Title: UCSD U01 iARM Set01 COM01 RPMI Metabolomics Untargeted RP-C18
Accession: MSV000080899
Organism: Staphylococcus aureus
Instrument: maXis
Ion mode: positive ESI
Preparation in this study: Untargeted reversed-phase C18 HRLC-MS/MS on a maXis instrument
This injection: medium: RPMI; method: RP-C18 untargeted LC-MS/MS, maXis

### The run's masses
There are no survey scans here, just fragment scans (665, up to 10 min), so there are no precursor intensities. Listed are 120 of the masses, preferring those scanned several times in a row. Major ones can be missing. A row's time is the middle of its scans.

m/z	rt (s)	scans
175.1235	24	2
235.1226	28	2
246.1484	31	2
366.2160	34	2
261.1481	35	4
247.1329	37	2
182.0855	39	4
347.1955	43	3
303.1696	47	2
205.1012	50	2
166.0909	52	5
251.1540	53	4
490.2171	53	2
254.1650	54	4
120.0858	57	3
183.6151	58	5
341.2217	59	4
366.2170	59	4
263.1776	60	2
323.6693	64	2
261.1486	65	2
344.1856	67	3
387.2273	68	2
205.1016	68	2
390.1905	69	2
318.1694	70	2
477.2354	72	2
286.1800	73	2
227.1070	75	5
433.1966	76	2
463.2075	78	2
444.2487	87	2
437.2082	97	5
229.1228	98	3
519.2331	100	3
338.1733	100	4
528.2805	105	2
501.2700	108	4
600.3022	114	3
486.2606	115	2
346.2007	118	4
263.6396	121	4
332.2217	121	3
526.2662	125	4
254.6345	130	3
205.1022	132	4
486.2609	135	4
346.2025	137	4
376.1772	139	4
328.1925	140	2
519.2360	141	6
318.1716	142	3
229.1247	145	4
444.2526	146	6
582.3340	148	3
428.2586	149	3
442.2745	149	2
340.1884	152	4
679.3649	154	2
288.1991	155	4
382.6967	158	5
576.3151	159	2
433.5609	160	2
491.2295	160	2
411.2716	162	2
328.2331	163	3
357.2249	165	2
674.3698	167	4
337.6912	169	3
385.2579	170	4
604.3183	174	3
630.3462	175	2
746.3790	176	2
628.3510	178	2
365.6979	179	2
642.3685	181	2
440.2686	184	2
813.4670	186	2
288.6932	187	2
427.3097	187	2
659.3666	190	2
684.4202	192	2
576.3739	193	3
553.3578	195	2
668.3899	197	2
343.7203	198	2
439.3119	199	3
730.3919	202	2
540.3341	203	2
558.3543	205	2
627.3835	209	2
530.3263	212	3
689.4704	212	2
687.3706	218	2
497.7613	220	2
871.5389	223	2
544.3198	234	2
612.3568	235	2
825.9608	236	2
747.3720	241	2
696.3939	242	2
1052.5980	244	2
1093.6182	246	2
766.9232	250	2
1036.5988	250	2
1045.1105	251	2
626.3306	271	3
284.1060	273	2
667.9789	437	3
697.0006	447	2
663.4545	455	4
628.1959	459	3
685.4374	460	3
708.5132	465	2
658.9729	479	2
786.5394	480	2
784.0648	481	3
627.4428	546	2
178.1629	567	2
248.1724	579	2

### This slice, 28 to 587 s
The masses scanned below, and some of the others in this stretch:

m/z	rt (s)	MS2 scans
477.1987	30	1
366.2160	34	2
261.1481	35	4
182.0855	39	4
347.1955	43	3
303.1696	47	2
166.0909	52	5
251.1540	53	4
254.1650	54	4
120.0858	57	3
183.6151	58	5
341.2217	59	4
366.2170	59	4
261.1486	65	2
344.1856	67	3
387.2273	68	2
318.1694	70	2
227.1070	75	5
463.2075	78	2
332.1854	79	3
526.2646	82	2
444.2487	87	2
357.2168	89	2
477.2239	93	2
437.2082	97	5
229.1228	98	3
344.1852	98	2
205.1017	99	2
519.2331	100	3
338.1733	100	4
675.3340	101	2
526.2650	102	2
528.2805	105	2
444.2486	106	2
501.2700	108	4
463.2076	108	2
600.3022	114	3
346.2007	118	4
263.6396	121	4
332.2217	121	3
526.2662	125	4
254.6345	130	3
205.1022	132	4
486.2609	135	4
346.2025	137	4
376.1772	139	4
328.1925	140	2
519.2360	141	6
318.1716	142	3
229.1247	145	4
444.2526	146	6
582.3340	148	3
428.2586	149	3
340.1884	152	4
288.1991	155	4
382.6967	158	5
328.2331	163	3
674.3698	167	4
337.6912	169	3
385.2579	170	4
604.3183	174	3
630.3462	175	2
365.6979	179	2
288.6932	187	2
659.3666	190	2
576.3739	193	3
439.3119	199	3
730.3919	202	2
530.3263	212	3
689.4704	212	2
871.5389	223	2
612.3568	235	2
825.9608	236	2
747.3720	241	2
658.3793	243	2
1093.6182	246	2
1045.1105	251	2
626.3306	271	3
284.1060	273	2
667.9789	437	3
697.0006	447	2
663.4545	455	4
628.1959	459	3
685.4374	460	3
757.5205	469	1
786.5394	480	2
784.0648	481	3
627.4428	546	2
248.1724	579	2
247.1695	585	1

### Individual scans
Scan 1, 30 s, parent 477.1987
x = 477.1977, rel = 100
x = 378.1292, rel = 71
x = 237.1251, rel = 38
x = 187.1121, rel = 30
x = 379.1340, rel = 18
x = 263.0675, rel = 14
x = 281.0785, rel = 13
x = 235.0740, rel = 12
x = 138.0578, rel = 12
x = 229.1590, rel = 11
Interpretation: Formula: undetermined. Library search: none.

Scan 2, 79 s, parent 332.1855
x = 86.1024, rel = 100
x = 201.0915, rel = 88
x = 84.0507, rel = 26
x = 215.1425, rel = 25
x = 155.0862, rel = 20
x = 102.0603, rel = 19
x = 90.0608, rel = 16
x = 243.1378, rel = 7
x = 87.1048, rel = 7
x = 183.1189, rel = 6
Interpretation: Best ion formula, uncertain: C14H26N3O6+. The call may need more than this one scan. Much of the strong signal is not assigned to this ion.

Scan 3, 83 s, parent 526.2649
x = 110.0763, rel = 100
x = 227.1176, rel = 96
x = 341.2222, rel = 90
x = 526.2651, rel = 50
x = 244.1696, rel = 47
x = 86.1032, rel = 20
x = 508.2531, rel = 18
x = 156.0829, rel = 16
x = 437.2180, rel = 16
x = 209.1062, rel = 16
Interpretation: Ion formula C22H36N7O8+; adduct and structure open. Likely class: Polypeptides. This scan alone may not settle the call.
Peak assignments:
  209.1062 = C14H13N2+
  227.1176 = C14H15N2O+
  244.1696 = C16H22NO+
  508.2531 = C22H34N7O7+ (loss of H2O)

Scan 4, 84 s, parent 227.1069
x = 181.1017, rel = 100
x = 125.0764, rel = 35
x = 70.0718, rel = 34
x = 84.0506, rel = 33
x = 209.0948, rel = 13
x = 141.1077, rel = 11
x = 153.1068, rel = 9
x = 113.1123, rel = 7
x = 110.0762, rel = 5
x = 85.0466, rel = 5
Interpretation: Losses from the precursor: H2O to 209.0948, CH2O2 to 181.1017, C3H2O3 to 141.1077. Formula: undetermined. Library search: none.

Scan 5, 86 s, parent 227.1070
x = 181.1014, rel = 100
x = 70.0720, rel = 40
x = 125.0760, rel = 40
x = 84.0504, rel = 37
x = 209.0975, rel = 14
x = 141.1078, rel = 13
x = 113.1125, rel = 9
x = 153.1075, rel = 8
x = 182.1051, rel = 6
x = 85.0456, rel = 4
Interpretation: Losses from the precursor: H2O to 209.0975, CH2O2 to 181.1014, C3H2O3 to 141.1078. Formula: undetermined. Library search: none.

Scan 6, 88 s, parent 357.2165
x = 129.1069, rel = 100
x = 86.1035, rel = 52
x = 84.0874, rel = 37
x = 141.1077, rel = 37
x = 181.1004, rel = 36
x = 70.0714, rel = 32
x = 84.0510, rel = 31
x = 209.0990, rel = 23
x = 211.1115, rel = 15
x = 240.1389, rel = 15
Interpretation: Best ion formula, uncertain: C16H29N4O5+. The call may need more than this one scan. Much of the strong signal is not assigned to this ion.

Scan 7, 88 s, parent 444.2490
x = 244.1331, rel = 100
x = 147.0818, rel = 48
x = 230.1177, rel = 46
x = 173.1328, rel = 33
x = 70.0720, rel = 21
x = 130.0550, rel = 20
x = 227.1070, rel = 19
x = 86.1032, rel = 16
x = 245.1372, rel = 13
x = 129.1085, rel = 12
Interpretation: Best ion formula, uncertain: C19H34N5O7+. This ion alone may not settle the call.
Peak assignments:
  147.0818 = C10H11O+
  173.1328 = C13H17+
  227.1070 = C15H15O2+
  230.1177 = C14H16NO2+
  244.1331 = C15H18NO2+

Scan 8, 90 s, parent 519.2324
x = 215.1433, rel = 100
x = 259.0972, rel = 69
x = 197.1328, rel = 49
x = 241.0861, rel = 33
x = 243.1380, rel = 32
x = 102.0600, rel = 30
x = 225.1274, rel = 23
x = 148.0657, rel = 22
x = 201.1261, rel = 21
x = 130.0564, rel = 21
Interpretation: C21H35N4O11+; most likely C21H34N4O11 as [M+H]+. No structure assigned. Likely class: Polypeptides. This scan alone may not settle the call.
Peak assignments:
  197.1328 = C15H17+
  215.1433 = C15H19O+
  225.1274 = C16H17O+
  241.0861 = C15H13O3+
  243.1380 = C16H19O2+
Ranked candidates for C21H34N4O11 [M+H]+:
  CC(C)CC(NC(=O)C(N)CCC(=O)O)C(=O)NC(CCC(=O)O)C(=O)NC(CCC(=O)O)C(=O)O (in silico) 0.12
  other 0.88

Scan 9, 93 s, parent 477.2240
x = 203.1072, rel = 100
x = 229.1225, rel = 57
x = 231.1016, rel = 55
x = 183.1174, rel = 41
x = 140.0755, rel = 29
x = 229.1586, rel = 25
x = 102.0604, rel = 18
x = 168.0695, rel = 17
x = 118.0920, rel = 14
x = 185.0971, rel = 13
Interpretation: C19H33N4O10+; most likely C19H32N4O10 as [M+H]+. No structure assigned. Likely class: Polypeptides.
Peak assignments:
  183.1174 = C14H15+
  185.0971 = C13H13O+
  203.1072 = C13H15O2+
  229.1225 = C15H17O2+
  229.1586 = C16H21O+
  231.1016 = C14H15O3+
Ranked candidates for C19H32N4O10 [M+H]+:
  CC(C)C(NC(=O)C(CCC(=O)O)NC(=O)C(CCC(=O)O)NC(=O)C(N)C(C)O)C(=O)O (in silico) 0.14
  other 0.86

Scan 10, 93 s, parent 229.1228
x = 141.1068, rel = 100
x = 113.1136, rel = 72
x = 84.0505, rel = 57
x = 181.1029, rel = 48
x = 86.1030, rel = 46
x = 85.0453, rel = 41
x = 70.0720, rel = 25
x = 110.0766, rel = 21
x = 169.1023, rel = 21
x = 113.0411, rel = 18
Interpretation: Losses from the precursor: C2H4O2 to 169.1023. Formula: undetermined. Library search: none.

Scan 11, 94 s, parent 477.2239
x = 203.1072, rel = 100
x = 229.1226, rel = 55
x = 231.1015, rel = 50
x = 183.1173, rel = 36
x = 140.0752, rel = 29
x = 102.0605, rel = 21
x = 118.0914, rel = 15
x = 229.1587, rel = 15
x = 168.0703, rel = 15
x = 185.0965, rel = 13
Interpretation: C19H33N4O10+; most likely C19H32N4O10 as [M+H]+. No structure assigned. Likely class: Polypeptides.
Peak assignments:
  183.1173 = C14H15+
  185.0965 = C13H13O+
  203.1072 = C13H15O2+
  229.1226 = C15H17O2+
  229.1587 = C16H21O+
  231.1015 = C14H15O3+
Ranked candidates for C19H32N4O10 [M+H]+:
  CC(C)C(NC(=O)C(CCC(=O)O)NC(=O)C(CCC(=O)O)NC(=O)C(N)C(C)O)C(=O)O (in silico) 0.14
  other 0.86

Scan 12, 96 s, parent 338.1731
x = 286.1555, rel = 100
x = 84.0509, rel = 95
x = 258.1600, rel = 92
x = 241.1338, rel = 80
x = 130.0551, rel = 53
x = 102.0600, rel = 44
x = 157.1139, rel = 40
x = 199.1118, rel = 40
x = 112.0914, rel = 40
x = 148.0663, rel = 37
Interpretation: Best ion formula, uncertain: C16H24N3O5+. The call may need more than this one scan.

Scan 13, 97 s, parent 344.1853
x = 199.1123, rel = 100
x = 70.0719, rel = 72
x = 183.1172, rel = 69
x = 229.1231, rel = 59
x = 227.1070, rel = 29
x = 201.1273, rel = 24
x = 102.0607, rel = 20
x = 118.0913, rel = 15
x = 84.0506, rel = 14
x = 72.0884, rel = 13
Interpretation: Best ion formula, uncertain: C15H26N3O6+. The call may need more than this one scan.
Peak assignments:
  183.1172 = C14H15+
  199.1123 = C14H15O+
  201.1273 = C14H17O+
Ranked candidates for C15H25N3O6 [M+H]+:
  Val-Glu-Pro, CC(C)C(N)C(=O)NC(CCC(=O)O)C(=O)N1CCCC1C(=O)O 0.40
  Glu-Val-Pro, CC(C)C(NC(=O)C(N)CCC(=O)O)C(=O)N1CCCC1C(=O)O 0.04
  other 0.56

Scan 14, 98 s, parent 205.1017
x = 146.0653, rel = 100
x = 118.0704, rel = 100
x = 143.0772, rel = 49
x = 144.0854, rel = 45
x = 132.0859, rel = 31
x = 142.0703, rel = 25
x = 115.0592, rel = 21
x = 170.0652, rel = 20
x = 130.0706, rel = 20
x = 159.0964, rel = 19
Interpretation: Losses from the precursor: H2O + NH3 to 170.0652, CH2O2 to 159.0964, C2H5NO2 to 130.0706. Tentative formulas, best first: C8H17N2O2S+ 0.82. The first would be C8H16N2O2S as [M+H]+. If C8H17N2O2S+: assigned product ions: 170.0652 C8H12NOS+, 159.0964 C7H15N2S+, 146.0653 C6H12NOS+, 144.0854 C7H14NS+, 142.0703 C7H12NS+, 132.0859 C6H14NS+, 118.0704 C5H12NS+, 115.0592 C6H11S+. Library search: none.

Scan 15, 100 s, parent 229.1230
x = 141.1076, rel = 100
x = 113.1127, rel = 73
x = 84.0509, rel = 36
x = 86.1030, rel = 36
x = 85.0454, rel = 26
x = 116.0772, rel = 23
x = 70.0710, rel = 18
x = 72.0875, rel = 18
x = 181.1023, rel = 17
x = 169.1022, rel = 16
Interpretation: Losses from the precursor: C2H4O2 to 169.1022. Formula: undetermined. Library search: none.

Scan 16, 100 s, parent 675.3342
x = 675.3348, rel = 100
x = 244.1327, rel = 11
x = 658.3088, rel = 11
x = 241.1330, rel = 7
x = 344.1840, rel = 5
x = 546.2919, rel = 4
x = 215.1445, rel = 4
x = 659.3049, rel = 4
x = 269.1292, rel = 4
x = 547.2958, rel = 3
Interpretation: C27H47N8O12+; most likely C27H46N8O12 as [M+H]+. No structure assigned. This scan alone may not settle the call.
Peak assignments:
  215.1445 = C15H19O+
  241.1330 = C15H17N2O+
  658.3088 = C27H44N7O12+ (loss of NH3)
  659.3049 = C26H43N8O12+ (loss of CH4)
  675.3348 = precursor
Ranked candidates for C27H46N8O12 [M+H]+:
  CC(C)CC(NC(=O)C(CCC(=O)O)NC(=O)C(N)CCCN=C(N)N)C(=O)NC(CCC(=O)O)C(=O)NC(CCC(=O)O)C(=O)O 0.13
  CCC(C)C(NC(=O)C(CCC(=O)O)NC(=O)C(N)CCCNC(=N)N)C(=O)NC(CCC(=O)O)C(=O)NC(CCC(=O)O)C(=O)O (in silico) 0.04
  other 0.83

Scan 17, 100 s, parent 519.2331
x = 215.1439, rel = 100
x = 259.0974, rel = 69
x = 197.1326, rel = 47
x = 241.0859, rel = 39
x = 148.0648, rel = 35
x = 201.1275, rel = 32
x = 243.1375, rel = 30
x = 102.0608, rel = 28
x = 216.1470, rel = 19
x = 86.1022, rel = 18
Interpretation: C21H35N4O11+; most likely C21H34N4O11 as [M+H]+. No structure assigned. Likely class: Polypeptides. This scan alone may not settle the call.
Peak assignments:
  197.1326 = C15H17+
  201.1275 = C14H17O+
  215.1439 = C15H19O+
  241.0859 = C15H13O3+
  243.1375 = C16H19O2+
Ranked candidates for C21H34N4O11 [M+H]+:
  CC(C)CC(NC(=O)C(N)CCC(=O)O)C(=O)NC(CCC(=O)O)C(=O)NC(CCC(=O)O)C(=O)O (in silico) 0.12
  other 0.88

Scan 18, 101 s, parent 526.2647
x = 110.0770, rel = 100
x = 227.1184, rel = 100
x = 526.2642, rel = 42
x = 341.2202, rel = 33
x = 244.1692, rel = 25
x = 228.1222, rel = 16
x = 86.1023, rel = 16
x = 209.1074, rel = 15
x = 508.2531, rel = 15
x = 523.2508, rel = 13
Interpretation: Ion formula C22H36N7O8+; adduct and structure open. Likely class: Polypeptides. This scan alone may not settle the call.
Peak assignments:
  209.1074 = C14H13N2+
  227.1184 = C14H15N2O+
  244.1692 = C16H22NO+
  508.2531 = C22H34N7O7+ (loss of H2O)
  526.2642 = precursor

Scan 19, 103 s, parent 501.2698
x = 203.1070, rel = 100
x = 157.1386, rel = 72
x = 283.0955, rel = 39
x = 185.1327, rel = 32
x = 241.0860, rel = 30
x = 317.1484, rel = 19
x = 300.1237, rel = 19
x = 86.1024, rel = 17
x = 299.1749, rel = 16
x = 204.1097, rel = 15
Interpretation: C21H37N6O8+; most likely C21H36N6O8 as [M+H]+. No structure assigned.
Peak assignments:
  185.1327 = C14H17+
  203.1070 = C13H15O2+
  283.0955 = C12H15N2O6+
  317.1484 = C12H21N4O6+
Ranked candidates for C21H36N6O8 [M+H]+:
  CC(C)CC(NC(=O)C(C)N)C(=O)NC(CC(N)=O)C(=O)N1CCCC1C(=O)NC(CO)C(=O)O (in silico) 0.07
  CCC(C)C(NC(=O)C(C)N)C(=O)NC(CC(N)=O)C(=O)N1CCCC1C(=O)NC(CO)C(=O)O (in silico) 0.04
  other 0.89

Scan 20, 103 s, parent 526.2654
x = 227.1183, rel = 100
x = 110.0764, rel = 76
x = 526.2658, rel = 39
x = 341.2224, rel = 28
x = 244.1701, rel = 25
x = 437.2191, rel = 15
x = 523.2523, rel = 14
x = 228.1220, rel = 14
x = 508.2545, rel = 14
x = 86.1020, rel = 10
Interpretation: [M+H]+ of C22H35N7O8; a weak lead is CC(C)CC(NC(=O)CNC(=O)C(N)CCC(=O)O)C(=O)NC(Cc1cnc[nH]1)C(=O)NC(C)C(=O)O or something close to it. This scan alone may not settle the call.
Peak assignments:
  227.1183 = C14H15N2O+
  244.1701 = C16H22NO+
  508.2545 = C22H34N7O7+ (loss of H2O)
  526.2658 = precursor
Ranked candidates for C22H35N7O8 [M+H]+:
  CC(C)CC(NC(=O)CNC(=O)C(N)CCC(=O)O)C(=O)NC(Cc1cnc[nH]1)C(=O)NC(C)C(=O)O 0.20
  other 0.80

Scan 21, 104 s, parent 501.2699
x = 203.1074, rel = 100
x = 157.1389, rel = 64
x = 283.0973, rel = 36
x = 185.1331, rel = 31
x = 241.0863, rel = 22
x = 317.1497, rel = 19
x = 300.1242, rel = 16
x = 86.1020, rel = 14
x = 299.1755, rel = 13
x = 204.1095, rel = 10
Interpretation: C21H37N6O8+; most likely C21H36N6O8 as [M+H]+. No structure assigned. Likely class: Polypeptides.
Peak assignments:
  185.1331 = C14H17+
  203.1074 = C13H15O2+
  241.0863 = C15H13O3+
  283.0973 = C6H15N6O7+
  299.1755 = C18H23N2O2+
Ranked candidates for C21H36N6O8 [M+H]+:
  CC(C)CC(NC(=O)C(C)N)C(=O)NC(CC(N)=O)C(=O)N1CCCC1C(=O)NC(CO)C(=O)O (in silico) 0.07
  CCC(C)C(NC(=O)C(C)N)C(=O)NC(CC(N)=O)C(=O)N1CCCC1C(=O)NC(CO)C(=O)O (in silico) 0.04
  other 0.89

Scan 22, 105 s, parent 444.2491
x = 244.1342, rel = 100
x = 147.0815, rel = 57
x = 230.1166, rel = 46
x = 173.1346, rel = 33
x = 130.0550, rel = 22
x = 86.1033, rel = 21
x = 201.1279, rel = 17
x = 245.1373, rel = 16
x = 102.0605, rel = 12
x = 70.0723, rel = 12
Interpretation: C19H34N5O7+; most likely C19H33N5O7 as [M+H]+. No structure assigned. This scan alone may not settle the call.
Peak assignments:
  147.0815 = C10H11O+
  173.1346 = C13H17+
  201.1279 = C14H17O+
  230.1166 = C14H16NO2+
  244.1342 = C15H18NO2+
Ranked candidates for C19H33N5O7 [M+H]+:
  CCC(C)C(NC(=O)C(N)CO)C(=O)N1CCCC1C(=O)NC(CCC(N)=O)C(=O)O (in silico) 0.09
  CC(C)CC(NC(=O)C(N)CO)C(=O)N1CCCC1C(=O)NC(CCC(N)=O)C(=O)O (in silico) 0.05
  other 0.86

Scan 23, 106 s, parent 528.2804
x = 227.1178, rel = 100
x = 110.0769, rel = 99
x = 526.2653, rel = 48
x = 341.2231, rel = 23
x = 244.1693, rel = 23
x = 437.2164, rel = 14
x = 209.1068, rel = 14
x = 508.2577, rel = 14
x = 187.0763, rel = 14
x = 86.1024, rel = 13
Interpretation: Losses from the precursor: C3H9NO2 to 437.2164. Formula: undetermined. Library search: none.

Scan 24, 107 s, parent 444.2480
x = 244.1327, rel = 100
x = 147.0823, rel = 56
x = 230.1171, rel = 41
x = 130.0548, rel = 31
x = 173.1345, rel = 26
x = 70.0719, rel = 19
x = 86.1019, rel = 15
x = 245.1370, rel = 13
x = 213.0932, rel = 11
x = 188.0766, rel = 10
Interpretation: C19H34N5O7+; most likely C19H33N5O7 as [M+H]+. No structure assigned. This scan alone may not settle the call.
Peak assignments:
  147.0823 = C10H11O+
  173.1345 = C13H17+
  188.0766 = C5H10N5O3+
  213.0932 = C14H13O2+
  230.1171 = C14H16NO2+
  244.1327 = C15H18NO2+
Ranked candidates for C19H33N5O7 [M+H]+:
  CCC(C)C(NC(=O)C(N)CO)C(=O)N1CCCC1C(=O)NC(CCC(N)=O)C(=O)O (in silico) 0.10
  CC(C)CC(NC(=O)C(N)CO)C(=O)N1CCCC1C(=O)NC(CCC(N)=O)C(=O)O (in silico) 0.05
  other 0.85

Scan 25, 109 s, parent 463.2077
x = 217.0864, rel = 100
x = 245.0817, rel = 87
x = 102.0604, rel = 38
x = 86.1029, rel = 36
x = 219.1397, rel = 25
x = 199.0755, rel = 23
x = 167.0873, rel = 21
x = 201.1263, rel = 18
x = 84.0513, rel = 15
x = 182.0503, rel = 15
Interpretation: Formula: undetermined. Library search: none.

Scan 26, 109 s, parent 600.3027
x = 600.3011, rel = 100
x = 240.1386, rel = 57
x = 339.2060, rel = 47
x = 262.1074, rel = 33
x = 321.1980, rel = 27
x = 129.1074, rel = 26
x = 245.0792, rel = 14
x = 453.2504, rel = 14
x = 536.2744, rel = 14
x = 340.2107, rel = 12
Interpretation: C25H42N7O10+; most likely C25H41N7O10 as [M+H]+. No structure assigned. Likely class: Peptidomimetics.
Peak assignments:
  240.1386 = C16H18NO+
  321.1980 = C21H25N2O+
  600.3011 = precursor
Ranked candidates for C25H41N7O10 [M+H]+:
  CC(C)C(NC(=O)C(CCCCN)NC(=O)C1CCC(=O)N1)C(=O)NC(CC(N)=O)C(=O)NC(CCC(=O)O)C(=O)O (in silico) 0.15
  other 0.85

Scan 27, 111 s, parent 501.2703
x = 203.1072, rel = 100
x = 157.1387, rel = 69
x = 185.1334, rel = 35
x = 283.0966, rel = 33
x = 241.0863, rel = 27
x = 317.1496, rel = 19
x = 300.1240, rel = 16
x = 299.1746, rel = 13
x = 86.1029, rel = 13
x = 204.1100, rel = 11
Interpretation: C21H37N6O8+; most likely C21H36N6O8 as [M+H]+. No structure assigned. Likely class: Polypeptides.
Peak assignments:
  185.1334 = C14H17+
  203.1072 = C13H15O2+
  241.0863 = C15H13O3+
Ranked candidates for C21H36N6O8 [M+H]+:
  CC(C)CC(NC(=O)C(C)N)C(=O)NC(CC(N)=O)C(=O)N1CCCC1C(=O)NC(CO)C(=O)O (in silico) 0.07
  CCC(C)C(NC(=O)C(C)N)C(=O)NC(CC(N)=O)C(=O)N1CCCC1C(=O)NC(CO)C(=O)O (in silico) 0.04
  other 0.89

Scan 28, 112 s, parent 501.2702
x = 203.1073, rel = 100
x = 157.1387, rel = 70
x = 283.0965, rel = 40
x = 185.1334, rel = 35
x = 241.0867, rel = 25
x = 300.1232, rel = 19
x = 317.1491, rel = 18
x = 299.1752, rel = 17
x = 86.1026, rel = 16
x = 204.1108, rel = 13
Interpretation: C21H37N6O8+; most likely C21H36N6O8 as [M+H]+. No structure assigned. Likely class: Polypeptides.
Peak assignments:
  185.1334 = C14H17+
  203.1073 = C13H15O2+
  241.0867 = C15H13O3+
  299.1752 = C18H23N2O2+
  317.1491 = C12H21N4O6+
Ranked candidates for C21H36N6O8 [M+H]+:
  CC(C)CC(NC(=O)C(C)N)C(=O)NC(CC(N)=O)C(=O)N1CCCC1C(=O)NC(CO)C(=O)O (in silico) 0.07
  CCC(C)C(NC(=O)C(C)N)C(=O)NC(CC(N)=O)C(=O)N1CCCC1C(=O)NC(CO)C(=O)O (in silico) 0.04
  other 0.89

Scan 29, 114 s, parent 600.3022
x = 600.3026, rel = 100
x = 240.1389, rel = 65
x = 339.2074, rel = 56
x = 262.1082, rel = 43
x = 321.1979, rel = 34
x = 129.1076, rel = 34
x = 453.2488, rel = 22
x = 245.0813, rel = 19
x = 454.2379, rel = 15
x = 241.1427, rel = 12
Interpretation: C25H42N7O10+; most likely C25H41N7O10 as [M+H]+. No structure assigned. Likely class: Peptidomimetics.
Peak assignments:
  240.1389 = C16H18NO+
  321.1979 = C21H25N2O+
  339.2074 = C21H27N2O2+
  600.3026 = precursor
Ranked candidates for C25H41N7O10 [M+H]+:
  CC(C)C(NC(=O)C(CCCCN)NC(=O)C1CCC(=O)N1)C(=O)NC(CC(N)=O)C(=O)NC(CCC(=O)O)C(=O)O (in silico) 0.15
  other 0.85

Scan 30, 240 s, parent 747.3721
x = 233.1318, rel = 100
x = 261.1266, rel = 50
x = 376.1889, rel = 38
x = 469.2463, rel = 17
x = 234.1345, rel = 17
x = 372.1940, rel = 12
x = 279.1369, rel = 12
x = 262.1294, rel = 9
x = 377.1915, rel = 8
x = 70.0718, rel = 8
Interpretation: C39H51N6O9+; most likely C39H50N6O9 as [M+H]+. No structure assigned. Likely class: Polypeptides.
Peak assignments:
  233.1318 = C18H17+
  261.1266 = C19H17O+

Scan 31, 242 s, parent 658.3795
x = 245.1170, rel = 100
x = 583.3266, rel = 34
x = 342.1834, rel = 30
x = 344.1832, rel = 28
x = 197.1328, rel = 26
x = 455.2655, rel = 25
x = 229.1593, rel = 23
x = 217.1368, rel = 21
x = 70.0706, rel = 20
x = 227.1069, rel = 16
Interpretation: Ion C36H51F3N5OS+; neutral C36H50F3N5OS, RDBE 13; structure open.
Peak assignments:
  229.1593 = C16H21O+

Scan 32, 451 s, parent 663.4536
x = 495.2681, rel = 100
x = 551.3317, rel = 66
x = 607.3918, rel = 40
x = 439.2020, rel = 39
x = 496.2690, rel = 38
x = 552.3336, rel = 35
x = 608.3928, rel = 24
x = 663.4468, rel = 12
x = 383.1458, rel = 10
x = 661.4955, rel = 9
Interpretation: C42H63O4P, seen as [M+H]+. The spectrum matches Tris(2,4-di-tert-butylphenyl)phosphate, CC(C)(C)c1ccc(OP(=O)(Oc2ccc(C(C)(C)C)cc2C(C)(C)C)Oc2ccc(C(C)(C)C)cc2C(C)(C)C)c(C(C)(C)C)c1 (MSI level 2).
Peak assignments:
  439.2020 = C26H32O4P+
  495.2681 = C30H40O4P+
  551.3317 = C34H48O4P+
  607.3918 = C38H56O4P+ (loss of C4H8)
  663.4468 = precursor

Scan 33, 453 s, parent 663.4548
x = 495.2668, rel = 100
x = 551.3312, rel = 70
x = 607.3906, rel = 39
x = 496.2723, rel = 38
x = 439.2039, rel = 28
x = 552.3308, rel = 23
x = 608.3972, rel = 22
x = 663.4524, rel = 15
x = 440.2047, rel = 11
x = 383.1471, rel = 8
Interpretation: C42H63O4P, seen as [M+H]+. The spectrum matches Tris(2,4-di-tert-butylphenyl)phosphate, CC(C)(C)c1ccc(OP(=O)(Oc2ccc(C(C)(C)C)cc2C(C)(C)C)Oc2ccc(C(C)(C)C)cc2C(C)(C)C)c(C(C)(C)C)c1 (MSI level 2). (Organic acids and derivatives > Organic phosphoric acids and derivatives).
Peak assignments:
  439.2039 = C26H32O4P+
  495.2668 = C30H40O4P+
  551.3312 = C34H48O4P+
  607.3906 = C38H56O4P+ (loss of C4H8)
  663.4524 = precursor

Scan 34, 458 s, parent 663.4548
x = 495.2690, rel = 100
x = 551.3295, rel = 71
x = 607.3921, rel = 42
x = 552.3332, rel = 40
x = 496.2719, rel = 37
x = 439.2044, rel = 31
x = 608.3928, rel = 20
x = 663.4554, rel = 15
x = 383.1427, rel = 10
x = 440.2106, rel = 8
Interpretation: [M+H]+, C42H63O4P, CC(C)(C)c1ccc(OP(=O)(Oc2ccc(C(C)(C)C)cc2C(C)(C)C)Oc2ccc(C(C)(C)C)cc2C(C)(C)C)c(C(C)(C)C)c1, Tris(2,4-di-tert-butylphenyl)phosphate [level 2].
Peak assignments:
  383.1427 = C22H24O4P+
  439.2044 = C26H32O4P+
  495.2690 = C30H40O4P+
  551.3295 = C34H48O4P+
  607.3921 = C38H56O4P+ (loss of C4H8)
  663.4554 = precursor

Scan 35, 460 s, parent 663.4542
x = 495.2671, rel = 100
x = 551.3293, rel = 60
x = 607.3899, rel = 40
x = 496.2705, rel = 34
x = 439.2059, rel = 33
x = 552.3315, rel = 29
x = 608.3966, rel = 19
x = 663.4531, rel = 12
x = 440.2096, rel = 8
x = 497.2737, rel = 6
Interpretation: C42H63O4P, seen as [M+H]+. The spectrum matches Tris(2,4-di-tert-butylphenyl)phosphate, CC(C)(C)c1ccc(OP(=O)(Oc2ccc(C(C)(C)C)cc2C(C)(C)C)Oc2ccc(C(C)(C)C)cc2C(C)(C)C)c(C(C)(C)C)c1 (MSI level 2). Compound class: Organic acids and derivatives > Organic phosphoric acids and derivatives.
Peak assignments:
  439.2059 = C26H32O4P+
  495.2671 = C30H40O4P+
  551.3293 = C34H48O4P+
  607.3899 = C38H56O4P+ (loss of C4H8)
  663.4531 = precursor

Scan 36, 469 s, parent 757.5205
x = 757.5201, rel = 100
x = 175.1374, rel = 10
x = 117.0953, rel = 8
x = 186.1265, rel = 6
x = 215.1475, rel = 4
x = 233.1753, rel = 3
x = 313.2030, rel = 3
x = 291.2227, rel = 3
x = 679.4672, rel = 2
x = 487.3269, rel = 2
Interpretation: Losses from the precursor: C6H6 to 679.4672. Formula: undetermined. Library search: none.

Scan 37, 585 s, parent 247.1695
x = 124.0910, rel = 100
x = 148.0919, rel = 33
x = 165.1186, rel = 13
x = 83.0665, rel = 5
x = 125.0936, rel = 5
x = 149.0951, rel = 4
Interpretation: Best ion formula, uncertain: C12H19N6+. The call may need more than this one scan. Much of the strong signal is not assigned to this ion.

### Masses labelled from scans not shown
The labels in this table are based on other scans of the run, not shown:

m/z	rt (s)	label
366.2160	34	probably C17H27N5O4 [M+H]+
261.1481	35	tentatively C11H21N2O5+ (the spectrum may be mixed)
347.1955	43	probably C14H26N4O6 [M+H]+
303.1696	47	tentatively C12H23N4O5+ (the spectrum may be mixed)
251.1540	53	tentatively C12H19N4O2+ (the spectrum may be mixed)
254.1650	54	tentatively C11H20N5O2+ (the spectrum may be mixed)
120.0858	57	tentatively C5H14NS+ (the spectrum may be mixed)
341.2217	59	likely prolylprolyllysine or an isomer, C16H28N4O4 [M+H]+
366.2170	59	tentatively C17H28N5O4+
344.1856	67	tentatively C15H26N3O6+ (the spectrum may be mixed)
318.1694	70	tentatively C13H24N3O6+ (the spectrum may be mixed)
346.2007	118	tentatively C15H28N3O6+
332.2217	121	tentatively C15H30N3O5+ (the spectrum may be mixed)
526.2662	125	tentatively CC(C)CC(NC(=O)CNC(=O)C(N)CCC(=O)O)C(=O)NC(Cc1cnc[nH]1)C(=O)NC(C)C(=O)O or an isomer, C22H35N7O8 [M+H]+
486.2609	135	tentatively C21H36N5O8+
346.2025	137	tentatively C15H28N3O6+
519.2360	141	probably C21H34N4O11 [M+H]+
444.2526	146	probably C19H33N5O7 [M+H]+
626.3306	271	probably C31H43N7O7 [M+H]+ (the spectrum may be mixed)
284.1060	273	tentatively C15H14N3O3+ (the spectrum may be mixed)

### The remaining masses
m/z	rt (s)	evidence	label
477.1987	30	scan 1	no label
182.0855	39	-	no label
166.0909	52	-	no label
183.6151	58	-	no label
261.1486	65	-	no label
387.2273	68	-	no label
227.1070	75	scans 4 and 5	no label
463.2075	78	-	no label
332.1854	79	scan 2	tentatively C14H26N3O6+ (the spectrum may be mixed)
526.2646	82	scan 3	probably C22H36N7O8+
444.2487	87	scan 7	tentatively C19H34N5O7+
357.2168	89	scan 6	tentatively C16H29N4O5+ (the spectrum may be mixed)
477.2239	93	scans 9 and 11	probably C19H32N4O10 [M+H]+
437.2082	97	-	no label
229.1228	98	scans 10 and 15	no label
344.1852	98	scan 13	tentatively C15H26N3O6+
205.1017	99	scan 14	no label
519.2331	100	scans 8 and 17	probably C21H34N4O11 [M+H]+
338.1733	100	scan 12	tentatively C16H24N3O5+
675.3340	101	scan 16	probably C27H46N8O12 [M+H]+
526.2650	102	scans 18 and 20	tentatively CC(C)CC(NC(=O)CNC(=O)C(N)CCC(=O)O)C(=O)NC(Cc1cnc[nH]1)C(=O)NC(C)C(=O)O or an isomer, C22H35N7O8 [M+H]+
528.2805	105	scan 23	no label
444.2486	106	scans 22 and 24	probably C19H33N5O7 [M+H]+
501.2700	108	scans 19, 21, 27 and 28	probably C21H36N6O8 [M+H]+
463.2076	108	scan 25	no label
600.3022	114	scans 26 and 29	probably C25H41N7O10 [M+H]+
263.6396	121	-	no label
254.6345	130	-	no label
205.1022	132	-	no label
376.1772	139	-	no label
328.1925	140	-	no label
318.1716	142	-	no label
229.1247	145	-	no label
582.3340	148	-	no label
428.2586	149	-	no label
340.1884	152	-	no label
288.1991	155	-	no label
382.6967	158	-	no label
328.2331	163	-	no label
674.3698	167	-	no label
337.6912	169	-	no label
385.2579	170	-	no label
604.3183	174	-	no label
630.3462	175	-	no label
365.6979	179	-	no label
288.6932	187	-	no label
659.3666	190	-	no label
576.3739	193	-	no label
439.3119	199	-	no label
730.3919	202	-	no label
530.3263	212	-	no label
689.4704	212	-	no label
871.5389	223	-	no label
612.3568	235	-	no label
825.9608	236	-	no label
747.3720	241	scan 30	probably C39H50N6O9 [M+H]+
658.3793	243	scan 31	C36H51F3N5OS+
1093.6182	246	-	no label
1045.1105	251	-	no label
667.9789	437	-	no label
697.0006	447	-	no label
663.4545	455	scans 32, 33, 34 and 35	putatively Tris(2,4-di-tert-butylphenyl)phosphate, C42H63O4P [M+H]+, usually a lab contaminant
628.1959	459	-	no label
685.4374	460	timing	probably [M+Na]+ of the molecule that gives 663.4545 (putatively Tris(2,4-di-tert-butylphenyl)phosphate), usually a lab contaminant
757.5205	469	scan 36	no label
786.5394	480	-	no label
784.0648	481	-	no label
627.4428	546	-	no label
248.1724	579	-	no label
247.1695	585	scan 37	tentatively C12H19N6+ (the spectrum may be mixed)

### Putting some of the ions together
- At 455 s, 2 masses probably come from one molecule, putatively Tris(2,4-di-tert-butylphenyl)phosphate (C42H63O4P), usually a lab contaminant: 663.4545 [M+H]+ and 685.4374 [M+Na]+.